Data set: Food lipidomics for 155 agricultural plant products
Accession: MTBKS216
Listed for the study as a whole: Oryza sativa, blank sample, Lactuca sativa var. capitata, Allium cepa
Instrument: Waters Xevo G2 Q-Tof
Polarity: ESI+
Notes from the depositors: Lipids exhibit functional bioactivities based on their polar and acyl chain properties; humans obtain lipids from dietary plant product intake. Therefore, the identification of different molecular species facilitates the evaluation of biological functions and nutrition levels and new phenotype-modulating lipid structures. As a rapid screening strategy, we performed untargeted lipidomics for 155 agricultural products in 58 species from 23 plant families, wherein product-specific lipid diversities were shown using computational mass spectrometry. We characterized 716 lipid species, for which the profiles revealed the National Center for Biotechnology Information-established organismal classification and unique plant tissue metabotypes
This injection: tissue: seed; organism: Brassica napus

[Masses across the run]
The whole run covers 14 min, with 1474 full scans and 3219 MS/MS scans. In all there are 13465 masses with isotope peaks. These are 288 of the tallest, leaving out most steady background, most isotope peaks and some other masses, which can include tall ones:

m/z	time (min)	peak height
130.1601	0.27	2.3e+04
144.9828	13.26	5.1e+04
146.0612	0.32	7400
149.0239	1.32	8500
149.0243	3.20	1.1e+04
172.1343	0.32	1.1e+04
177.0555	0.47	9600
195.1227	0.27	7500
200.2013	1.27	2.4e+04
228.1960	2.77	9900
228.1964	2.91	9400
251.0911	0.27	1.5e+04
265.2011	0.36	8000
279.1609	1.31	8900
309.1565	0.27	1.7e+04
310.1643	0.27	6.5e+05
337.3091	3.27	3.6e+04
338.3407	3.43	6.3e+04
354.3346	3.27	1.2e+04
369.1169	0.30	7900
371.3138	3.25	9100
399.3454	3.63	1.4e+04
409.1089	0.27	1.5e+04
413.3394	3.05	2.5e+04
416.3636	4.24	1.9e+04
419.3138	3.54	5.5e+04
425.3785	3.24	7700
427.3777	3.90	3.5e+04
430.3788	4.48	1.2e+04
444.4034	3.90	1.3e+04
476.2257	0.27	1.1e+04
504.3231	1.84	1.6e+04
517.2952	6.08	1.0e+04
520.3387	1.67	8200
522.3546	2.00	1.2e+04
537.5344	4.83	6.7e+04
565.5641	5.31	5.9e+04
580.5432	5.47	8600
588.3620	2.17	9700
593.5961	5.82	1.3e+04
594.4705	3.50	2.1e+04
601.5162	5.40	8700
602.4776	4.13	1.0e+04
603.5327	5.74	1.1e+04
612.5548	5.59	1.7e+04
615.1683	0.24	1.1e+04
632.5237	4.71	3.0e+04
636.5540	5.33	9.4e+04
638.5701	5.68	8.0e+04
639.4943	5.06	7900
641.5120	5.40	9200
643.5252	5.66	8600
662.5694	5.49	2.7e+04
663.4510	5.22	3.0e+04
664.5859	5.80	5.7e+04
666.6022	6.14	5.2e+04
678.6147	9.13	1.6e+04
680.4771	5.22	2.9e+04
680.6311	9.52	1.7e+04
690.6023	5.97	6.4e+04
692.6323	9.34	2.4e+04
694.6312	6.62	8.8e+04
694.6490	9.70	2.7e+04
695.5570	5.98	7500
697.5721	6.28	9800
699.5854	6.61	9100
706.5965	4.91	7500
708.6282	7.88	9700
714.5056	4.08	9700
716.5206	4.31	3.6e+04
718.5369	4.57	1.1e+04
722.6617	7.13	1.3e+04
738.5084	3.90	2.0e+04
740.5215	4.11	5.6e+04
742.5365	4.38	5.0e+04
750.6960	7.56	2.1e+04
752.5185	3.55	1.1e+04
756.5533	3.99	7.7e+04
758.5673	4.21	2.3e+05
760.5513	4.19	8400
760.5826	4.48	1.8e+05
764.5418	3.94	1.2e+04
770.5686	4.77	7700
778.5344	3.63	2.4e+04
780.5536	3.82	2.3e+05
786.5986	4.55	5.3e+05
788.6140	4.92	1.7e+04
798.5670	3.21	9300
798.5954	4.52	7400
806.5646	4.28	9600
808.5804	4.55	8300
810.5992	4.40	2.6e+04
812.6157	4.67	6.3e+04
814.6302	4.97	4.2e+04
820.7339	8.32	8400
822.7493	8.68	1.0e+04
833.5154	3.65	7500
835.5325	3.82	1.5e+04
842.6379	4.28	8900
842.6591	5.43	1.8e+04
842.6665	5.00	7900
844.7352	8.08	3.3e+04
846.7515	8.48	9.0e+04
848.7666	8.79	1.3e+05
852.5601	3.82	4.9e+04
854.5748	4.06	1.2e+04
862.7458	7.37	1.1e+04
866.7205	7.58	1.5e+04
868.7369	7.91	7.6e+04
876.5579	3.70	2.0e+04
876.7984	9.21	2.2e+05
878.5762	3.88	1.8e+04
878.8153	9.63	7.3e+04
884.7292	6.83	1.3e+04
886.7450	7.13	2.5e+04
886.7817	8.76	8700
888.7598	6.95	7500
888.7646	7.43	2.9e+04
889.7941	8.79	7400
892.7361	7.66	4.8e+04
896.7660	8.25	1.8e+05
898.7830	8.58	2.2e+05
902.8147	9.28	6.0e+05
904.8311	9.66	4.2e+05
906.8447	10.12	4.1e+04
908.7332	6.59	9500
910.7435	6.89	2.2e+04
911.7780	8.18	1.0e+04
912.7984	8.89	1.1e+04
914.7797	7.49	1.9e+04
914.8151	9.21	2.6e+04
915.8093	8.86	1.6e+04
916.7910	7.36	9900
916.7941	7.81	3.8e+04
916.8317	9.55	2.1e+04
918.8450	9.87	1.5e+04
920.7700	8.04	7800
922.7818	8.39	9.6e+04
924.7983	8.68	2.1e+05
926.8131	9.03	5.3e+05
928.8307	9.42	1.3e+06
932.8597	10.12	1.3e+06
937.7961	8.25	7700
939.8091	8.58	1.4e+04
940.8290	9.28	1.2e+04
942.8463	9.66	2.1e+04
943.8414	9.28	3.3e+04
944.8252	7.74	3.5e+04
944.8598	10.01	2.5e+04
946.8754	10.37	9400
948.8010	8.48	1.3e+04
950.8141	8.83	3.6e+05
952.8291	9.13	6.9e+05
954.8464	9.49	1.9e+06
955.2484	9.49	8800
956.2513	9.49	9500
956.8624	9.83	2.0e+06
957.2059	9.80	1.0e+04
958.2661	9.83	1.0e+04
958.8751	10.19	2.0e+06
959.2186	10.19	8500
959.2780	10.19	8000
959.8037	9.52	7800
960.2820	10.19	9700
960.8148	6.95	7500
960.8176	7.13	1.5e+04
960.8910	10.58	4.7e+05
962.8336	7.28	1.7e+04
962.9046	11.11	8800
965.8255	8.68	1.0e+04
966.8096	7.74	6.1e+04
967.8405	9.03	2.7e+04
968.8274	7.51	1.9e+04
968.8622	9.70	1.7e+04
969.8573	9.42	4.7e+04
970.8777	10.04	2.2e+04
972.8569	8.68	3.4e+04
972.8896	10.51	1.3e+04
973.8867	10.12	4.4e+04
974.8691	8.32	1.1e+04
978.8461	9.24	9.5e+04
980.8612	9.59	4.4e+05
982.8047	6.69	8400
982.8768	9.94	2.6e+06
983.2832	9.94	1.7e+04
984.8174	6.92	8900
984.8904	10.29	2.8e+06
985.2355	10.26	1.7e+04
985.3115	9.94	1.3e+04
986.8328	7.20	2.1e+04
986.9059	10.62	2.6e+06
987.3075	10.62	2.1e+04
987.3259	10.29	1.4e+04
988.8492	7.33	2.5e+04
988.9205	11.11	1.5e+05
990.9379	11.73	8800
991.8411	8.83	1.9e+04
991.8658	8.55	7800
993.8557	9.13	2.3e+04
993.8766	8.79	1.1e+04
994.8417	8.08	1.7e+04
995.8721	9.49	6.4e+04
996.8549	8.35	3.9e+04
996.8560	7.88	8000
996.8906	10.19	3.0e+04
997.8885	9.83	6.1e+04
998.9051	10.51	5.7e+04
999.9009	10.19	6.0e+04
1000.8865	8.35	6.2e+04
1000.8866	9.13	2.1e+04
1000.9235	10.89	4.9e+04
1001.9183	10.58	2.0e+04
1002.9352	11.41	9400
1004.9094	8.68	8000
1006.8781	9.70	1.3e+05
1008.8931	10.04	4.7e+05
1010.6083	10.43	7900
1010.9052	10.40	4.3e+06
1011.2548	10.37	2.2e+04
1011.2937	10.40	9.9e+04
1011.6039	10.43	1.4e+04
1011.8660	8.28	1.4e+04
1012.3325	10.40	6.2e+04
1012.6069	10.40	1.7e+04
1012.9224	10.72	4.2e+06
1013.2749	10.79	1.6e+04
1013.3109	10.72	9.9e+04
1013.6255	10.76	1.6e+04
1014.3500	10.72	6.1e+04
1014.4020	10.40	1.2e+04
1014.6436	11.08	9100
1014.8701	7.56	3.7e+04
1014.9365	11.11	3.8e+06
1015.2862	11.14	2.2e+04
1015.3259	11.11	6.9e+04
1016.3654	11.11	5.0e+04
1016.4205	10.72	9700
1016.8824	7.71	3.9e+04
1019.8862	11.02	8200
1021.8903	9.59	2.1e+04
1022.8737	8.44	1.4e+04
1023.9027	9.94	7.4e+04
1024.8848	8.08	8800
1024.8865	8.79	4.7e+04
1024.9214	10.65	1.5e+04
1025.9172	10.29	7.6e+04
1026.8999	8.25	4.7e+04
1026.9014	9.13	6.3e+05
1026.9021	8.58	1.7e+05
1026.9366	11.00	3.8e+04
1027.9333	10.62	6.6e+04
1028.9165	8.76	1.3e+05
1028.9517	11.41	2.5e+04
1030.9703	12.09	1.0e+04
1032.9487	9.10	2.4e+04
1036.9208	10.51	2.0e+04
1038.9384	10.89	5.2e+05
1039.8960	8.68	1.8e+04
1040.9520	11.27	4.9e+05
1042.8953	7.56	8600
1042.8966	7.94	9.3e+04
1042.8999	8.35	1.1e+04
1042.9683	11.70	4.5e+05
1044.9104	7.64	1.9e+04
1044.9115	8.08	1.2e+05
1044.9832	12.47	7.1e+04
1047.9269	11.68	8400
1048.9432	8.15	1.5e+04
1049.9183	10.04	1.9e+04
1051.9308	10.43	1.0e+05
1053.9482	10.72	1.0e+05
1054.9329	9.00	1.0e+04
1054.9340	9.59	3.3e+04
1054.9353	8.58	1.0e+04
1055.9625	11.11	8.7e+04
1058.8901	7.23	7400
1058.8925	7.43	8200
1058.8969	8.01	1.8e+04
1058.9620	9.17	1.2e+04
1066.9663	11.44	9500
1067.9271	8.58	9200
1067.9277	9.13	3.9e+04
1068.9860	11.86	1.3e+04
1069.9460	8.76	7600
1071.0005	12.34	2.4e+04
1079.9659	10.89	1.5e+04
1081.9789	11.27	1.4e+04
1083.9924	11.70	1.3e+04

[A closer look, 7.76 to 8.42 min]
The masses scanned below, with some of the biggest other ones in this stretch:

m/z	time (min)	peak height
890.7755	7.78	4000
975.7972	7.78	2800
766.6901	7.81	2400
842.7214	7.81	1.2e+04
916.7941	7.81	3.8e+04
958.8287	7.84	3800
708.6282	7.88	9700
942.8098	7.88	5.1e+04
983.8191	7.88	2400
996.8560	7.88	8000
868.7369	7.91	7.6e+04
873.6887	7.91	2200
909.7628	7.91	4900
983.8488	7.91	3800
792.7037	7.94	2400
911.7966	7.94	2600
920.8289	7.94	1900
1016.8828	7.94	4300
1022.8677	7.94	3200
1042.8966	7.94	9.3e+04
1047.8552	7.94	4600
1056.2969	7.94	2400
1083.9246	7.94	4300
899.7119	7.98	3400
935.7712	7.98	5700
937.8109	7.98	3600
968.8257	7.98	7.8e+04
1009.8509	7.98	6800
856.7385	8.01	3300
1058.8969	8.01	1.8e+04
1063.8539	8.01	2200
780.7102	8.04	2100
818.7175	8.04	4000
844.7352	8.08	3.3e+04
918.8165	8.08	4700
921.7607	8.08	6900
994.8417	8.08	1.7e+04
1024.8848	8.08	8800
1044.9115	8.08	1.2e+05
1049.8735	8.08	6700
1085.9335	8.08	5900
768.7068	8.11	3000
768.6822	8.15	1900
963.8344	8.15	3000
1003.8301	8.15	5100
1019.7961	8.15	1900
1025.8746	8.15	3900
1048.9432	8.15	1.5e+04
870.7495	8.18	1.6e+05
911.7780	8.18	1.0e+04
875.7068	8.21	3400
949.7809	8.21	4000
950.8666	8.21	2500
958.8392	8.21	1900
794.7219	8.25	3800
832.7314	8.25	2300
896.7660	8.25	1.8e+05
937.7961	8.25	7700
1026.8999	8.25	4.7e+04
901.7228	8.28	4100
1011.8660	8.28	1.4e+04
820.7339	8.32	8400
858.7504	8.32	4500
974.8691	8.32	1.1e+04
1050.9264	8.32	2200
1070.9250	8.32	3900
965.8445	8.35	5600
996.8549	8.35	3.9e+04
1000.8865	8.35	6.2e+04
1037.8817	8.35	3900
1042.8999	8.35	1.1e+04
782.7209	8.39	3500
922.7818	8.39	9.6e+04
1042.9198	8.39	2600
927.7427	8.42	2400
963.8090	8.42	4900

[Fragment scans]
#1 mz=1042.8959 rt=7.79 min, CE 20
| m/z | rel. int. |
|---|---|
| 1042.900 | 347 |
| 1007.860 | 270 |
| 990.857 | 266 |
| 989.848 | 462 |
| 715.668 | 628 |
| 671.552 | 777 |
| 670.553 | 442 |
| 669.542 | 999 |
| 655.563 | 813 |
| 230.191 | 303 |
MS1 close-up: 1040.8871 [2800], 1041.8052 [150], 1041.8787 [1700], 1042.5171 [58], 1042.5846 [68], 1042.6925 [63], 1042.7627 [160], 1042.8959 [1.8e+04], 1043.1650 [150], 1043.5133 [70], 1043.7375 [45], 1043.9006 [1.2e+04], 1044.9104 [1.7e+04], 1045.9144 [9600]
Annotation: Neutral losses: H2O + NH3 to 1007.860. No formula scored well. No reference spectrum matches.

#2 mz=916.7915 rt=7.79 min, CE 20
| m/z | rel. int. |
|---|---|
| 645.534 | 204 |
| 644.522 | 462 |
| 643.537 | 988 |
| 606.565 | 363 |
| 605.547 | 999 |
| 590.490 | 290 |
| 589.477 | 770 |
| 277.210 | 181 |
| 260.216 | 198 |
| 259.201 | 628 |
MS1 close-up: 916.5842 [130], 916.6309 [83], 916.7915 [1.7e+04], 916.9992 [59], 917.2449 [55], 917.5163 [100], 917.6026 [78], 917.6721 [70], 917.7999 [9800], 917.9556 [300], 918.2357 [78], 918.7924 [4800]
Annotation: The ion is C57H106NO7+. Likely class: Glycerolipids. This scan alone may not settle the call.
Peaks: 645.534 = C40H71NO5+•; 644.522 = C40H70NO5+; 605.547 = C39H73O4+; 590.490 = C37H66O5+•

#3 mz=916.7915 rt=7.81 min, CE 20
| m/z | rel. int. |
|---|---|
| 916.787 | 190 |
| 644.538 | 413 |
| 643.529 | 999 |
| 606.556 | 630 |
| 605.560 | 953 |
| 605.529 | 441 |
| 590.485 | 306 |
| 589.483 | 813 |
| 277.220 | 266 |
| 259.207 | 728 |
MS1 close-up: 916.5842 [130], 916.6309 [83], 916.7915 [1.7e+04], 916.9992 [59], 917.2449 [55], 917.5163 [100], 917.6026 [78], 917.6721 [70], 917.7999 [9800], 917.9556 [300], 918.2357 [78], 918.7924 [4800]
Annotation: Tentative composition C57H106NO7+.
Peaks: 916.787 = precursor; 644.538 = C41H72O5+•; 643.529 = C41H71O5+; 589.483 = C37H65O5+; 259.207 = C18H27O+

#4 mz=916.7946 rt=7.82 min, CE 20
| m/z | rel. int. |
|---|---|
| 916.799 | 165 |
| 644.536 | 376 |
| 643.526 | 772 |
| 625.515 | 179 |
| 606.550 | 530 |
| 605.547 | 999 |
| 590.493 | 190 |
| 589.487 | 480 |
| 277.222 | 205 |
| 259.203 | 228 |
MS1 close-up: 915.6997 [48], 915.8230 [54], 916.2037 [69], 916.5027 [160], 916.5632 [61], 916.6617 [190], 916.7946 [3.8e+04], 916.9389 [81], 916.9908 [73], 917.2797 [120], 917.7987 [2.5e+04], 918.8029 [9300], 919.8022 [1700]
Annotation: Tentative composition C57H106NO7+.
Peaks: 916.799 = precursor; 644.536 = C41H72O5+•; 643.526 = C41H71O5+; 605.547 = C39H73O4+; 590.493 = C37H66O5+•

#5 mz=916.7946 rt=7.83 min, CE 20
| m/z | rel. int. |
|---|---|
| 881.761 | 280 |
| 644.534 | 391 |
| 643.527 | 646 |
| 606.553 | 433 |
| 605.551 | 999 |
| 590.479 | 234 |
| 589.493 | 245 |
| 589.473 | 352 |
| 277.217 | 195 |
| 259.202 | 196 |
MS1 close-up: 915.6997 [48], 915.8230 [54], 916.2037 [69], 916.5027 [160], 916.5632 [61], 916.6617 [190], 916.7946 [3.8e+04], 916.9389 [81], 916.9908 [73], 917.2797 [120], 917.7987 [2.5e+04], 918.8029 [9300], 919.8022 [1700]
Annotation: The ion is C57H106NO7+. Likely class: Glycerolipids. This scan alone may not settle the call.
Peaks: 881.761 = C57H101O6+; 644.534 = C41H72O5+•; 643.527 = C41H71O5+; 605.551 = C39H73O4+; 590.479 = C36H64NO5+; 589.473 = C36H63NO5+•; 277.217 = C18H29O2+

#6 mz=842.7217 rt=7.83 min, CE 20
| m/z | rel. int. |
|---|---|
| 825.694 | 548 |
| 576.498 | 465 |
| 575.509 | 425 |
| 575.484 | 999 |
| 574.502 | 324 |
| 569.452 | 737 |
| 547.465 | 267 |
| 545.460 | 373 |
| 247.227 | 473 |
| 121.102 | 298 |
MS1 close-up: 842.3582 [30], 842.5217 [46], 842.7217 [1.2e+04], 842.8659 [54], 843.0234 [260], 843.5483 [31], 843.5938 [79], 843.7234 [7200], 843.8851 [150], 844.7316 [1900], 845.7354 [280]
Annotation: The ion is C53H96NO6+. This scan alone may not settle the call.

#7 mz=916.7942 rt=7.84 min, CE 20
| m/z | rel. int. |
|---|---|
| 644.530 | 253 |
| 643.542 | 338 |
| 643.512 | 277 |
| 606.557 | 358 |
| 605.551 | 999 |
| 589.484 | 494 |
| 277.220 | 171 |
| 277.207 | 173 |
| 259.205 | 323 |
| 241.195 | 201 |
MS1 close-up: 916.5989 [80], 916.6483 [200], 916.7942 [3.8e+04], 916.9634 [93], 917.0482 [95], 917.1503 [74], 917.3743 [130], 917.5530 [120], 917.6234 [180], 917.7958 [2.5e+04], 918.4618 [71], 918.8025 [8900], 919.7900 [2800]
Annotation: The ion is C57H106NO7+. Likely class: Glycerolipids. This scan alone may not settle the call.
Peaks: 605.551 = C39H73O4+; 589.484 = C37H65O5+; 259.205 = C18H27O+; 241.195 = C18H25+

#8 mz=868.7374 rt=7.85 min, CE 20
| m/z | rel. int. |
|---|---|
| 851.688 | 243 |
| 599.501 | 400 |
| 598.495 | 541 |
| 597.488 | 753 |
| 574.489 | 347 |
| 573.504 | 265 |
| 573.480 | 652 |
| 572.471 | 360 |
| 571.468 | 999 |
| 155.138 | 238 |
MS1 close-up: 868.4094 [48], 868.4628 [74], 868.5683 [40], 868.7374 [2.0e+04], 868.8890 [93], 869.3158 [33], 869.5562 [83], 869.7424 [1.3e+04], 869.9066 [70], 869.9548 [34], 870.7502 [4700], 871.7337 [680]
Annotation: triacylglycerol; TG 52:6; C55H94O6; [M+NH4]+.
Peaks: 599.501 = C39H67O4+; 598.495 = C39H66O4+•; 597.488 = C39H65O4+

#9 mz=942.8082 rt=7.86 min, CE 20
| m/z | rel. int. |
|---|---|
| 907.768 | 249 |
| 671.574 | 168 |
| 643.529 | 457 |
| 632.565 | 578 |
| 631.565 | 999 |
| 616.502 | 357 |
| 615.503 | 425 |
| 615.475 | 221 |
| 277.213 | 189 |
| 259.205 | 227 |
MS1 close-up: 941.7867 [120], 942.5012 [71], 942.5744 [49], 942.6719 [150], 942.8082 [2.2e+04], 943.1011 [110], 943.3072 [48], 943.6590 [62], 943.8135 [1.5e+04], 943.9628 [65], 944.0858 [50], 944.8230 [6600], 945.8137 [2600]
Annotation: The ion is C59H108NO7+. Likely class: Glycerolipids.
Peaks: 643.529 = C41H71O5+; 632.565 = C40H74NO4+; 631.565 = C41H75O4+; 259.205 = C18H27O+

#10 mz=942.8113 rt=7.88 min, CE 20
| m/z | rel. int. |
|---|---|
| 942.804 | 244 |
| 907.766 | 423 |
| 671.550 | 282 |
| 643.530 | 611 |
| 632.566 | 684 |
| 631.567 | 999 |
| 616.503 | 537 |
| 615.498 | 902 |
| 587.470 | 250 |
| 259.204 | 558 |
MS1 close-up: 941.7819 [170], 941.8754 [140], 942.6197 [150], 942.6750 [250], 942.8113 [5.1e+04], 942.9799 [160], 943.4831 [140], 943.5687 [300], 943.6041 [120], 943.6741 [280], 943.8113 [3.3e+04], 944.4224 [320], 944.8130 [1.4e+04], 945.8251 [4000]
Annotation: The ion is C59H108NO7+. Likely class: Glycerolipids.
Peaks: 942.804 = precursor; 671.550 = C42H73NO5+•; 643.530 = C41H71O5+; 631.567 = C41H75O4+; 616.503 = C39H68O5+•; 615.498 = C39H67O5+; 587.470 = C37H63O5+

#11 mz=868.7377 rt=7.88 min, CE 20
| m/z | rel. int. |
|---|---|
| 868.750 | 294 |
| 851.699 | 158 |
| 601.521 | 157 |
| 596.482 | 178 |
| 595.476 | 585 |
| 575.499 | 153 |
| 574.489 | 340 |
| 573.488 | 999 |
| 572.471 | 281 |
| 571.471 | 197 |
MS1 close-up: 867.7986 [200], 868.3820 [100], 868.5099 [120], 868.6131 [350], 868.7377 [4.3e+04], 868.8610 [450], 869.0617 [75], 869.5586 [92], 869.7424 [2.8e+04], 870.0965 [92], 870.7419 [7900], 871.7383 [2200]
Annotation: The ion is C55H98NO6+. Likely class: Glycerolipids.
Peaks: 601.521 = C39H69O4+; 573.488 = C37H65O4+; 572.471 = C36H62NO4+; 571.471 = C37H63O4+

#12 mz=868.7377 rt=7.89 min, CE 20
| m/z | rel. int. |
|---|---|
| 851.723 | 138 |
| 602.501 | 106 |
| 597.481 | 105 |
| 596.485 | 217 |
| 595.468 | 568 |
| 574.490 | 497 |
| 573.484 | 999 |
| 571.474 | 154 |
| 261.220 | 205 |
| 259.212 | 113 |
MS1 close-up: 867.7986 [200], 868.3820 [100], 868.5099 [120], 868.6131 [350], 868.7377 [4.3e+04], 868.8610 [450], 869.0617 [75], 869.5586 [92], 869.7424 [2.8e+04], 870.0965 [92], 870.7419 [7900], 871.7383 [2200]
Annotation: triacylglycerol; TG 52:6; C55H94O6; [M+NH4]+.
Peaks: 571.474 = C37H63O4+; 261.220 = C18H29O+

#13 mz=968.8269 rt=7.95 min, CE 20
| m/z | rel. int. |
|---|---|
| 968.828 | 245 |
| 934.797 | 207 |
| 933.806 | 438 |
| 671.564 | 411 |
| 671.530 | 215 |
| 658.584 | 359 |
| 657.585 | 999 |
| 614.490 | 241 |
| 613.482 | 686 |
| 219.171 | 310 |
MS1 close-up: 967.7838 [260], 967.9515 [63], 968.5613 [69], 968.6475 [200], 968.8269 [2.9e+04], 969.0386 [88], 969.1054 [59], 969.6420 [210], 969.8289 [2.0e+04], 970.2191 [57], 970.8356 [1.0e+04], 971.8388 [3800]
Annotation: Tentative: TG 58:6;O (C61H106O7, [M+NH4]+). Only the total of carbons and double bonds is known. Class: triacylglycerol.
Peaks: 968.828 = precursor; 671.564 = C43H75O5+; 657.585 = C43H77O4+; 613.482 = C39H65O5+

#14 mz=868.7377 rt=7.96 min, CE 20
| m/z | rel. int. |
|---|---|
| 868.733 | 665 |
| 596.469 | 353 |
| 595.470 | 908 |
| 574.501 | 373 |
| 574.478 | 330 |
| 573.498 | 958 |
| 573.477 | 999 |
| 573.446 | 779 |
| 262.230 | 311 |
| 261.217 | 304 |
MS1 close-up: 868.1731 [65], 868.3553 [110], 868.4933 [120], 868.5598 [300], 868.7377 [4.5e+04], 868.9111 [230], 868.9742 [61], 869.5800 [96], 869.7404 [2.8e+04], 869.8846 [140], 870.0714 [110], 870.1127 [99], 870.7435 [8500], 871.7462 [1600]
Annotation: The ion is C55H98NO6+. Likely class: Glycerolipids.
Peaks: 868.733 = precursor; 596.469 = C38H62NO4+; 595.470 = C39H63O4+; 573.477 = C36H63NO4+•; 262.230 = C18H30O+•

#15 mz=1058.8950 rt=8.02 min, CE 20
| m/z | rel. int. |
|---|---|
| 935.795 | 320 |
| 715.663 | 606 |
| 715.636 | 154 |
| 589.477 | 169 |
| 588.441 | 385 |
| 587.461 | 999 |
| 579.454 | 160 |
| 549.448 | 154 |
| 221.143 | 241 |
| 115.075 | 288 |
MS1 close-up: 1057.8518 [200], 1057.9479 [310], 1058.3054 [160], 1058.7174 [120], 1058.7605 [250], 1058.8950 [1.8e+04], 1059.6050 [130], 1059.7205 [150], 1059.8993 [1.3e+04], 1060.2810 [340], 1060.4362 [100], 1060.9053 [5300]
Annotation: No formula scored well. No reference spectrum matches.

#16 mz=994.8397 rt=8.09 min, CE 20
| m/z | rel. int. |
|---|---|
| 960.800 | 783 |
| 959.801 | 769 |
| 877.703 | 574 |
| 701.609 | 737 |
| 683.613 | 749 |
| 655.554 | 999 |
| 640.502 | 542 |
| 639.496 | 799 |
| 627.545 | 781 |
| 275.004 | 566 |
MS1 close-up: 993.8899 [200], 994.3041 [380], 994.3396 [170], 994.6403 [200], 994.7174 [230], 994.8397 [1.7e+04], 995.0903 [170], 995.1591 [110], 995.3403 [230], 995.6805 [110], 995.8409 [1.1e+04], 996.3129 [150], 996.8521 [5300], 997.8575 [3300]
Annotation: The ion is C63H112NO7+. Likely class: Glycerolipids. This scan alone may not settle the call.
Peaks: 960.800 = C62H106NO6+; 959.801 = C63H107O6+; 701.609 = C45H81O5+; 640.502 = C41H68O5+•; 639.496 = C41H67O5+

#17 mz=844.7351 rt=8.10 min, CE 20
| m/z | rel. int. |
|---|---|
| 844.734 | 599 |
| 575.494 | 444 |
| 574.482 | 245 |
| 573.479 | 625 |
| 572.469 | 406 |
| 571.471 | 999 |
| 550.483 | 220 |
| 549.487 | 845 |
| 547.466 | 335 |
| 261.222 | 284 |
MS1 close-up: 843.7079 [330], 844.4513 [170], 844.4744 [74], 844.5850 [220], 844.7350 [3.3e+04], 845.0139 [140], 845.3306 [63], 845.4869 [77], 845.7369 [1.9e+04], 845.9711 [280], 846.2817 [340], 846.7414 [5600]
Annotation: The ion is C53H98NO6+. Likely class: Glycerolipids.
Peaks: 844.734 = precursor; 575.494 = C36H65NO4+•; 572.469 = C36H62NO4+; 571.471 = C37H63O4+; 550.483 = C34H64NO4+; 549.487 = C35H65O4+; 261.222 = C18H29O+

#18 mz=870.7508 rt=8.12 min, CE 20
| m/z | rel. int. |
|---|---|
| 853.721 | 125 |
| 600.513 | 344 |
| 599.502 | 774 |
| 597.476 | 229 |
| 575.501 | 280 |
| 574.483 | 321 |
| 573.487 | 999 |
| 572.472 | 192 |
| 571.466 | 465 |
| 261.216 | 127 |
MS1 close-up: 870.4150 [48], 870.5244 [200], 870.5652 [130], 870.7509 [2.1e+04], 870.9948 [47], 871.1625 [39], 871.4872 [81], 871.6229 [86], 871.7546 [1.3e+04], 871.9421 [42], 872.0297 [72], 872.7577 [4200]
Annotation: The ion is C55H100NO6+. Likely class: Glycerolipids.
Peaks: 600.513 = C39H68O4+•; 599.502 = C39H67O4+; 597.476 = C38H63NO4+•; 575.501 = C37H67O4+; 574.483 = C36H64NO4+; 573.487 = C37H65O4+

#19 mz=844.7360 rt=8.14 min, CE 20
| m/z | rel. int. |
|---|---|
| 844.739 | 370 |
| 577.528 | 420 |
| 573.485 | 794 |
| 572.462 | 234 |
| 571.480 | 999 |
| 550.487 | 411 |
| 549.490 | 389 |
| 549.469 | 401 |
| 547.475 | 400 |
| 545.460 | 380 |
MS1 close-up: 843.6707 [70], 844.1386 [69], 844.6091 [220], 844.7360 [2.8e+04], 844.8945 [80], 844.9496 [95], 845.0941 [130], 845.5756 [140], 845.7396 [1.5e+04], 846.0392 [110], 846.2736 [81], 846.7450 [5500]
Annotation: The ion is C53H98NO6+. Likely class: Glycerolipids.
Peaks: 844.739 = precursor; 573.485 = C37H65O4+; 549.490 = C35H65O4+; 547.475 = C35H63O4+; 545.460 = C35H61O4+

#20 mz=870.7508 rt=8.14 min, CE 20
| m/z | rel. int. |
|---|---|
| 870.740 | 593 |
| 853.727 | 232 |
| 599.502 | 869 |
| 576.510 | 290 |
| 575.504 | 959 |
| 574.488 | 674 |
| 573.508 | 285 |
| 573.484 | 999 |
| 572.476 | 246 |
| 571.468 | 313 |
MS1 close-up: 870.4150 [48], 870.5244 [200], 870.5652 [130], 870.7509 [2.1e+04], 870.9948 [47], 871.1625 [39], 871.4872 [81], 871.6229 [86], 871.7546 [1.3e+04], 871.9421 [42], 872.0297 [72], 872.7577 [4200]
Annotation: Lipid: TG 52:5 (C55H96O6, [M+NH4]+). Only the total of carbons and double bonds is known.
Peaks: 853.727 = C55H97O6+; 599.502 = C39H67O4+; 575.504 = C37H67O4+; 573.508 = C34H69O6+

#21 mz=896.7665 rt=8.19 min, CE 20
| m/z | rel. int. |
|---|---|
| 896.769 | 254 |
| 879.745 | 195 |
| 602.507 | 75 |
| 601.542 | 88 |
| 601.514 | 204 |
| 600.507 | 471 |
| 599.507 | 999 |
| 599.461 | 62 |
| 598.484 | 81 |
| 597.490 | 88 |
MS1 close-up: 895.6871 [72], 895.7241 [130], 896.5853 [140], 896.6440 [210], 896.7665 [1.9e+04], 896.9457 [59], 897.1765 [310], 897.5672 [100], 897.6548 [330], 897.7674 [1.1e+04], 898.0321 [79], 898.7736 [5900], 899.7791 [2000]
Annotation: Lipid: TG 54:6 (C57H98O6, [M+NH4]+).
Peaks: 896.769 = precursor; 879.745 = C57H99O6+; 601.542 = C36H73O6+; 599.507 = C39H67O4+; 598.484 = C38H64NO4+; 597.490 = C39H65O4+

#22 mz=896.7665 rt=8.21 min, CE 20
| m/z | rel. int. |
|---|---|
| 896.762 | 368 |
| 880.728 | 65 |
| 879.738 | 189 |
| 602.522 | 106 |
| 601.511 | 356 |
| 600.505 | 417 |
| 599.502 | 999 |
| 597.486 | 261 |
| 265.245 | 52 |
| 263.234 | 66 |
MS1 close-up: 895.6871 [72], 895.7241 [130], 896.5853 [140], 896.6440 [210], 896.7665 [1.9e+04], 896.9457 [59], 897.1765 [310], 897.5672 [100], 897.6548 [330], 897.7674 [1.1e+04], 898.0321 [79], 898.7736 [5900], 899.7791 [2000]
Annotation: triacylglycerol; TG 54:6; C57H98O6; [M+NH4]+. Sum composition; the individual chains are not resolved.
Peaks: 896.762 = precursor; 599.502 = C39H67O4+; 597.486 = C39H65O4+

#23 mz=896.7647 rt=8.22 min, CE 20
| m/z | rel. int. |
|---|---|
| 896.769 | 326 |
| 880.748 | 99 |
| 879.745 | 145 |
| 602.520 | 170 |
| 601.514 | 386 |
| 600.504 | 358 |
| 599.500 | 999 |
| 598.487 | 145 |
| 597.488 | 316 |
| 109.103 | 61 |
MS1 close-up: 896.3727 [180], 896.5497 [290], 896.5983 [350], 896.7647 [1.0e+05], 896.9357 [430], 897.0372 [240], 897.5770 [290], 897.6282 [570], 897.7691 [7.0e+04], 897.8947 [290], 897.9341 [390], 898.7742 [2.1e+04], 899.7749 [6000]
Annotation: Lipid: TG 54:6 (C57H98O6, [M+NH4]+). Only the total of carbons and double bonds is known.
Peaks: 896.769 = precursor; 879.745 = C57H99O6+; 597.488 = C39H65O4+

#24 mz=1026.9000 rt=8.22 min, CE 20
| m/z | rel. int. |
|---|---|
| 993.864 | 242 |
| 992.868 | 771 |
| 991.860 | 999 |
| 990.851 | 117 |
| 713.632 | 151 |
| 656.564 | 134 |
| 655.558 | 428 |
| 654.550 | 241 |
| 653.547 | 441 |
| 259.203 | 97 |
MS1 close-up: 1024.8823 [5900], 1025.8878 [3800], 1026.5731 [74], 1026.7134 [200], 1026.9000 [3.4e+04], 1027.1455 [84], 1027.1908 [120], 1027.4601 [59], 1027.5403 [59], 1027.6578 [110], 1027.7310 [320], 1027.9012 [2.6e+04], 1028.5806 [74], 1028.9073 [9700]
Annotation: The ion is best explained as C65H120NO7+.
Peaks: 992.868 = C64H114NO6+; 654.550 = C42H72NO4+; 653.547 = C43H73O4+

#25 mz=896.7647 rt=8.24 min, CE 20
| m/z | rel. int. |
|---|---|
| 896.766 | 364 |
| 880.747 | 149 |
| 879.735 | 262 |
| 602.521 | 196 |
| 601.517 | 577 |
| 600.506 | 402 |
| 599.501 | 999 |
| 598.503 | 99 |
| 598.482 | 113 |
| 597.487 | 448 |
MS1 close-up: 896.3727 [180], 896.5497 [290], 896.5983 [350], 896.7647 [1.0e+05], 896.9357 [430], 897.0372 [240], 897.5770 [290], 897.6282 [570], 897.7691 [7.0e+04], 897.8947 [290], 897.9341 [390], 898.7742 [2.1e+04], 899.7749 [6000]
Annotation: The ion is C57H102NO6+. Likely class: Glycerolipids.
Peaks: 896.766 = precursor; 880.747 = C57H100O6+•; 601.517 = C39H69O4+; 599.501 = C39H67O4+; 598.503 = C35H68NO6+; 598.482 = C38H64NO4+; 597.487 = C39H65O4+

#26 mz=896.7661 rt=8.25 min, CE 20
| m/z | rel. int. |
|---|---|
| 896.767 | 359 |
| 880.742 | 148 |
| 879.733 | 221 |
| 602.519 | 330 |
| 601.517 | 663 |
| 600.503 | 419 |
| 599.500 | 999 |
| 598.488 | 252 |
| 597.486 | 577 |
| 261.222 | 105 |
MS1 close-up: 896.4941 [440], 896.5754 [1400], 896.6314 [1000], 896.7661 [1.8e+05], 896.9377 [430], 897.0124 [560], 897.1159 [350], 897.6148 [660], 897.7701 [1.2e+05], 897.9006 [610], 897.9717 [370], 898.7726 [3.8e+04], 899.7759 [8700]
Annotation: The ion is C57H102NO6+. Likely class: Glycerolipids.
Peaks: 896.767 = precursor; 880.742 = C56H98NO6+; 601.517 = C39H69O4+; 599.500 = C39H67O4+; 597.486 = C39H65O4+; 261.222 = C18H29O+

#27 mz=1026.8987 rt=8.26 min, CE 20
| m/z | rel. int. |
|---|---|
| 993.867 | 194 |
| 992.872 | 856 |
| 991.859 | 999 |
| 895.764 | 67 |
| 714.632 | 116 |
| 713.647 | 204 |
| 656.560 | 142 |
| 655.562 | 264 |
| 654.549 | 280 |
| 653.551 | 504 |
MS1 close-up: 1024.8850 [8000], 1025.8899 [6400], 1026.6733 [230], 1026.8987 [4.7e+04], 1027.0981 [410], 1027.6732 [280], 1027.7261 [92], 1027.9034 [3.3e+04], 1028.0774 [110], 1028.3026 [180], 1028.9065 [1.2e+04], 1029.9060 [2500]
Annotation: Formula only (level 4): ion C65H120NO7+; adduct uncertain.
Peaks: 993.867 = C64H115NO6+•; 992.872 = C65H116O6+•; 713.647 = C47H85O4+; 656.560 = C42H74NO4+; 655.562 = C43H75O4+; 654.549 = C42H72NO4+; 653.551 = C43H73O4+

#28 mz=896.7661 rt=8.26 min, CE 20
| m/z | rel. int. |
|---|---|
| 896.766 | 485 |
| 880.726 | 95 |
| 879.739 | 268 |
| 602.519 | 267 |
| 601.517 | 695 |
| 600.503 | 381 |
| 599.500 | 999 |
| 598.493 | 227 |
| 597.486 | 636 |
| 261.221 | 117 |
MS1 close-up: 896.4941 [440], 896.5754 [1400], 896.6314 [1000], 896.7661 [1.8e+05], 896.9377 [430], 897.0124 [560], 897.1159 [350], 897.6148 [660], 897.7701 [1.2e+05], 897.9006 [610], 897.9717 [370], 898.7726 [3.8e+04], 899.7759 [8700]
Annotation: [M+NH4]+ of TG 54:6, C57H98O6 (rule-based lipid annotation).
Peaks: 896.766 = precursor; 879.739 = C57H99O6+; 601.517 = C39H69O4+; 599.500 = C39H67O4+; 598.493 = C39H66O4+•; 597.486 = C39H65O4+; 261.221 = C18H29O+

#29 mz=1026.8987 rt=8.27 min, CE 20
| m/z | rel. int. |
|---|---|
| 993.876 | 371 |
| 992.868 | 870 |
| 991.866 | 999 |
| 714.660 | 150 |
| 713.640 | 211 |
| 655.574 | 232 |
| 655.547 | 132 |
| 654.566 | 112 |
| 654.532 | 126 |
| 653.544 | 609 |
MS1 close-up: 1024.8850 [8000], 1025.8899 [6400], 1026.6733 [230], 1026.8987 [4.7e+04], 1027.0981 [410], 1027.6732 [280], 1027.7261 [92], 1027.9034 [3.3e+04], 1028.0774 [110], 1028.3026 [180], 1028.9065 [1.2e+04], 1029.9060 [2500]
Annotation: Neutral losses: H2O + NH3 to 991.866. No formula scored well. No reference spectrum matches. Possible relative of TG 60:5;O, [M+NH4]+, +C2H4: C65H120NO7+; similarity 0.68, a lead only.

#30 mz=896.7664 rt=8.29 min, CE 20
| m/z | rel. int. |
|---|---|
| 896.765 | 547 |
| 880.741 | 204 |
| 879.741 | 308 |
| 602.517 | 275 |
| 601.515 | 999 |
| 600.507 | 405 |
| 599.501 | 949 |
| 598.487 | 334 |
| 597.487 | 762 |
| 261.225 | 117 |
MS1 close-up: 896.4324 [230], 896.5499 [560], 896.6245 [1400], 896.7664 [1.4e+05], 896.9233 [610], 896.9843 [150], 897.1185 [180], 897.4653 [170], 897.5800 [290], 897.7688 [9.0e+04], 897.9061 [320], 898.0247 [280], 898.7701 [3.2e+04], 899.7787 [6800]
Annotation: The ion is C57H102NO6+. Likely class: Glycerolipids.
Peaks: 896.765 = precursor; 880.741 = C56H98NO6+; 879.741 = C57H99O6+; 599.501 = C39H67O4+; 597.487 = C39H65O4+

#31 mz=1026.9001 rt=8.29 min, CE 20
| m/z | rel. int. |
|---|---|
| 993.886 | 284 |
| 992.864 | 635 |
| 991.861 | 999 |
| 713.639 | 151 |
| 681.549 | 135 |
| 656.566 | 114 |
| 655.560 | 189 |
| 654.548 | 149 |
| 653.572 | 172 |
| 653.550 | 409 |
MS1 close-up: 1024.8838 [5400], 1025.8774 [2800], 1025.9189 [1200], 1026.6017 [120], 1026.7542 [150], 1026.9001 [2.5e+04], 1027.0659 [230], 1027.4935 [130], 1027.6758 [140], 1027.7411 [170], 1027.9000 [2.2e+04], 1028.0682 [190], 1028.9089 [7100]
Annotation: No formula scored well. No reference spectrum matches. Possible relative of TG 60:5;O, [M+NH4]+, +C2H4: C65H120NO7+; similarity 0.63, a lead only.

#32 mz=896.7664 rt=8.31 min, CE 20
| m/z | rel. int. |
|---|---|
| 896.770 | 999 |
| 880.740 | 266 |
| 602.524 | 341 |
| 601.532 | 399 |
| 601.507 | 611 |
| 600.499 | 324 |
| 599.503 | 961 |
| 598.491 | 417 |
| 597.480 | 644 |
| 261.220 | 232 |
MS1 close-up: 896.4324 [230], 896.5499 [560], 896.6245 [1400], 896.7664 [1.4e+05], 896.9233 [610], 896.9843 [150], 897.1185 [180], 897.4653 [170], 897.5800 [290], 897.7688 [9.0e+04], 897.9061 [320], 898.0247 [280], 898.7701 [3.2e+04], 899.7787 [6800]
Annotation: The ion is C57H102NO6+. Likely class: Glycerolipids.
Peaks: 896.770 = precursor; 880.740 = C56H98NO6+; 602.524 = C39H70O4+•; 601.507 = C38H67NO4+•; 600.499 = C38H66NO4+; 599.503 = C39H67O4+; 261.220 = C18H29O+

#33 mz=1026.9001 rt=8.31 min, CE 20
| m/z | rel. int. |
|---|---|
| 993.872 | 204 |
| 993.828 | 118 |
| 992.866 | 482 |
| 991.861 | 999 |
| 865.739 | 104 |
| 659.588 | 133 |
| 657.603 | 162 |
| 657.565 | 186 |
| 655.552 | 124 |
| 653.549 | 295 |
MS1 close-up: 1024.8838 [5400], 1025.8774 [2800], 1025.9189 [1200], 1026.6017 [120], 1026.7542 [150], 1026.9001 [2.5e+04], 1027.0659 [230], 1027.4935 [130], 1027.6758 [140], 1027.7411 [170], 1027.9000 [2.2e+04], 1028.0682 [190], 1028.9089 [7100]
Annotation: No formula scored well. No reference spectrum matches. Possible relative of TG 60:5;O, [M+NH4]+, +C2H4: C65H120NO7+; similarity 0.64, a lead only.

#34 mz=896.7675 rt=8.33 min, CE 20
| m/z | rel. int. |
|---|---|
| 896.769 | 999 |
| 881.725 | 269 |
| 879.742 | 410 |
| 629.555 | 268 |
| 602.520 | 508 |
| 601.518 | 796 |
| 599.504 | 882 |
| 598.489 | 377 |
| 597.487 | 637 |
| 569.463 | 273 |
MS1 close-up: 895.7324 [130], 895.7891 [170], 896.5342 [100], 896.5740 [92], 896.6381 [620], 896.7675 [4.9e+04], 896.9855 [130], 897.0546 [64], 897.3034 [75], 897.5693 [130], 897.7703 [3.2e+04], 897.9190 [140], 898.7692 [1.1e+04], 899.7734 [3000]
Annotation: The ion is C57H102NO6+. Likely class: Glycerolipids.
Peaks: 896.769 = precursor; 879.742 = C57H99O6+; 601.518 = C39H69O4+; 599.504 = C39H67O4+; 597.487 = C39H65O4+

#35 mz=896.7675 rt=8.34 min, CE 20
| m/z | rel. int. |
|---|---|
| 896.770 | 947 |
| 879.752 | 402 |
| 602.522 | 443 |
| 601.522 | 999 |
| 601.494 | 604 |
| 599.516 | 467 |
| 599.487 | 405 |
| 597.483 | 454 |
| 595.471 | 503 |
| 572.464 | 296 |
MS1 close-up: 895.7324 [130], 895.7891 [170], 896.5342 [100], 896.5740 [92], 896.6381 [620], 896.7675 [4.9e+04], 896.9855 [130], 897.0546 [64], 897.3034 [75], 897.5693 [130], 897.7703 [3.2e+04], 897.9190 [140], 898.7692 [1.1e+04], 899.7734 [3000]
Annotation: The ion is C57H102NO6+.

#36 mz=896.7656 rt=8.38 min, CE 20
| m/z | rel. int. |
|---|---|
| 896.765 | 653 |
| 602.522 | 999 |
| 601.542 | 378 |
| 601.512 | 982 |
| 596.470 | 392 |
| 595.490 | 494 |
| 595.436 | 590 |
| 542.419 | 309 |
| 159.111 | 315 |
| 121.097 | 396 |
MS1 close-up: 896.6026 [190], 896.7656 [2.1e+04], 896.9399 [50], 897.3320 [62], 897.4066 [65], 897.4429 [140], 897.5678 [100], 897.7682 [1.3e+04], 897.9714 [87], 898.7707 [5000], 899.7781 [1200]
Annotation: Tentative composition C57H102NO6+. This scan alone may not settle the call.

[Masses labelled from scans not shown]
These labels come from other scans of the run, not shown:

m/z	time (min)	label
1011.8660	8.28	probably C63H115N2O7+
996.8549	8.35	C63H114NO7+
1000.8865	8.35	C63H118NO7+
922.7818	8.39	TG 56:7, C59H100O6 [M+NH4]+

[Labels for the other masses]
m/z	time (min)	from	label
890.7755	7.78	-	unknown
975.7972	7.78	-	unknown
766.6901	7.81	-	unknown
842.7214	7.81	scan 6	probably C53H96NO6+
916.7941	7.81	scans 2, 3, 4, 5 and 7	probably C57H106NO7+
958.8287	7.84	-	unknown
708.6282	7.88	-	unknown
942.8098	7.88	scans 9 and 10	C59H108NO7+
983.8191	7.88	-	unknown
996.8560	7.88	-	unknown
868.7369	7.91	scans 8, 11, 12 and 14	TG 52:6, C55H94O6 [M+NH4]+
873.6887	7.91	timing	probably [M+Na]+ of the molecule that gives 868.7369 (TG 52:6)
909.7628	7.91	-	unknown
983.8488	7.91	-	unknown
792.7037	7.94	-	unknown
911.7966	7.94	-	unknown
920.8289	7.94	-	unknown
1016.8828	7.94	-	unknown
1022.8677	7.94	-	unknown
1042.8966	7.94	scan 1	unknown
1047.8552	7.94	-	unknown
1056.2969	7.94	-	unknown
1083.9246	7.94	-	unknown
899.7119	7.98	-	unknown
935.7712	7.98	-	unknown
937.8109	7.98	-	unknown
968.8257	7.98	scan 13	tentatively TG 58:6;O or an isomer, C61H106O7 [M+NH4]+
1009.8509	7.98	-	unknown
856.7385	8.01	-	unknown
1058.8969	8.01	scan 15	unknown
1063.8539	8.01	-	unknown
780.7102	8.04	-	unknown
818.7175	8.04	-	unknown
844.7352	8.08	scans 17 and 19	C53H98NO6+
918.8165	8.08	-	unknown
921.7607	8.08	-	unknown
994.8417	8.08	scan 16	probably C63H112NO7+
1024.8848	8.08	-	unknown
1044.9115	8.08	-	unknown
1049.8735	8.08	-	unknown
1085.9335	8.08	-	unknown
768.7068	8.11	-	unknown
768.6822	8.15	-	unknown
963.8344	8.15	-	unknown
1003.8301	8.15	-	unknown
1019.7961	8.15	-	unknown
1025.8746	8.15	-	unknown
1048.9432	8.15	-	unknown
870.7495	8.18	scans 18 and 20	TG 52:5, C55H96O6 [M+NH4]+
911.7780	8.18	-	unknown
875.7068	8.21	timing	probably [M+Na]+ of the molecule that gives 870.7495 (TG 52:5)
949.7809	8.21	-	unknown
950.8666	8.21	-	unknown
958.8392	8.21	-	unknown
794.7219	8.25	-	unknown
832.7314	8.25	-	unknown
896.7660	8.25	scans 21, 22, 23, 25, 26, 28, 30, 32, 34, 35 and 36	TG 54:6, C57H98O6 [M+NH4]+
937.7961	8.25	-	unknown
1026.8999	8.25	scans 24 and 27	C65H120NO7+
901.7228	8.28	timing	probably [M+Na]+ of the molecule that gives 896.7660 (TG 54:6)
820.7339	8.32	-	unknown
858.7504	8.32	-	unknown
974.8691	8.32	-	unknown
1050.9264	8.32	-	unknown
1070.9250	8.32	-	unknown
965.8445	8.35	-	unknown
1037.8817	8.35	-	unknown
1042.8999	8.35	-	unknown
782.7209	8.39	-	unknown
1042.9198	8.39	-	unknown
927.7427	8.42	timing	probably [M+Na]+ of the molecule that gives 922.7818 (TG 56:7)
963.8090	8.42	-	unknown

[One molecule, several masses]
- At 7.91 min, 2 masses probably come from one molecule, TG 52:6 (C55H94O6): 868.7369 [M+NH4]+ and 873.6887 [M+Na]+.
- At 8.18 min, 2 masses probably come from one molecule, TG 52:5 (C55H96O6): 870.7495 [M+NH4]+ and 875.7068 [M+Na]+.
- At 8.25 min, 2 masses probably come from one molecule, TG 54:6 (C57H98O6): 896.7660 [M+NH4]+ and 901.7228 [M+Na]+.
- At 8.39 min, 2 masses probably come from one molecule, TG 56:7 (C59H100O6): 922.7818 [M+NH4]+ and 927.7427 [M+Na]+.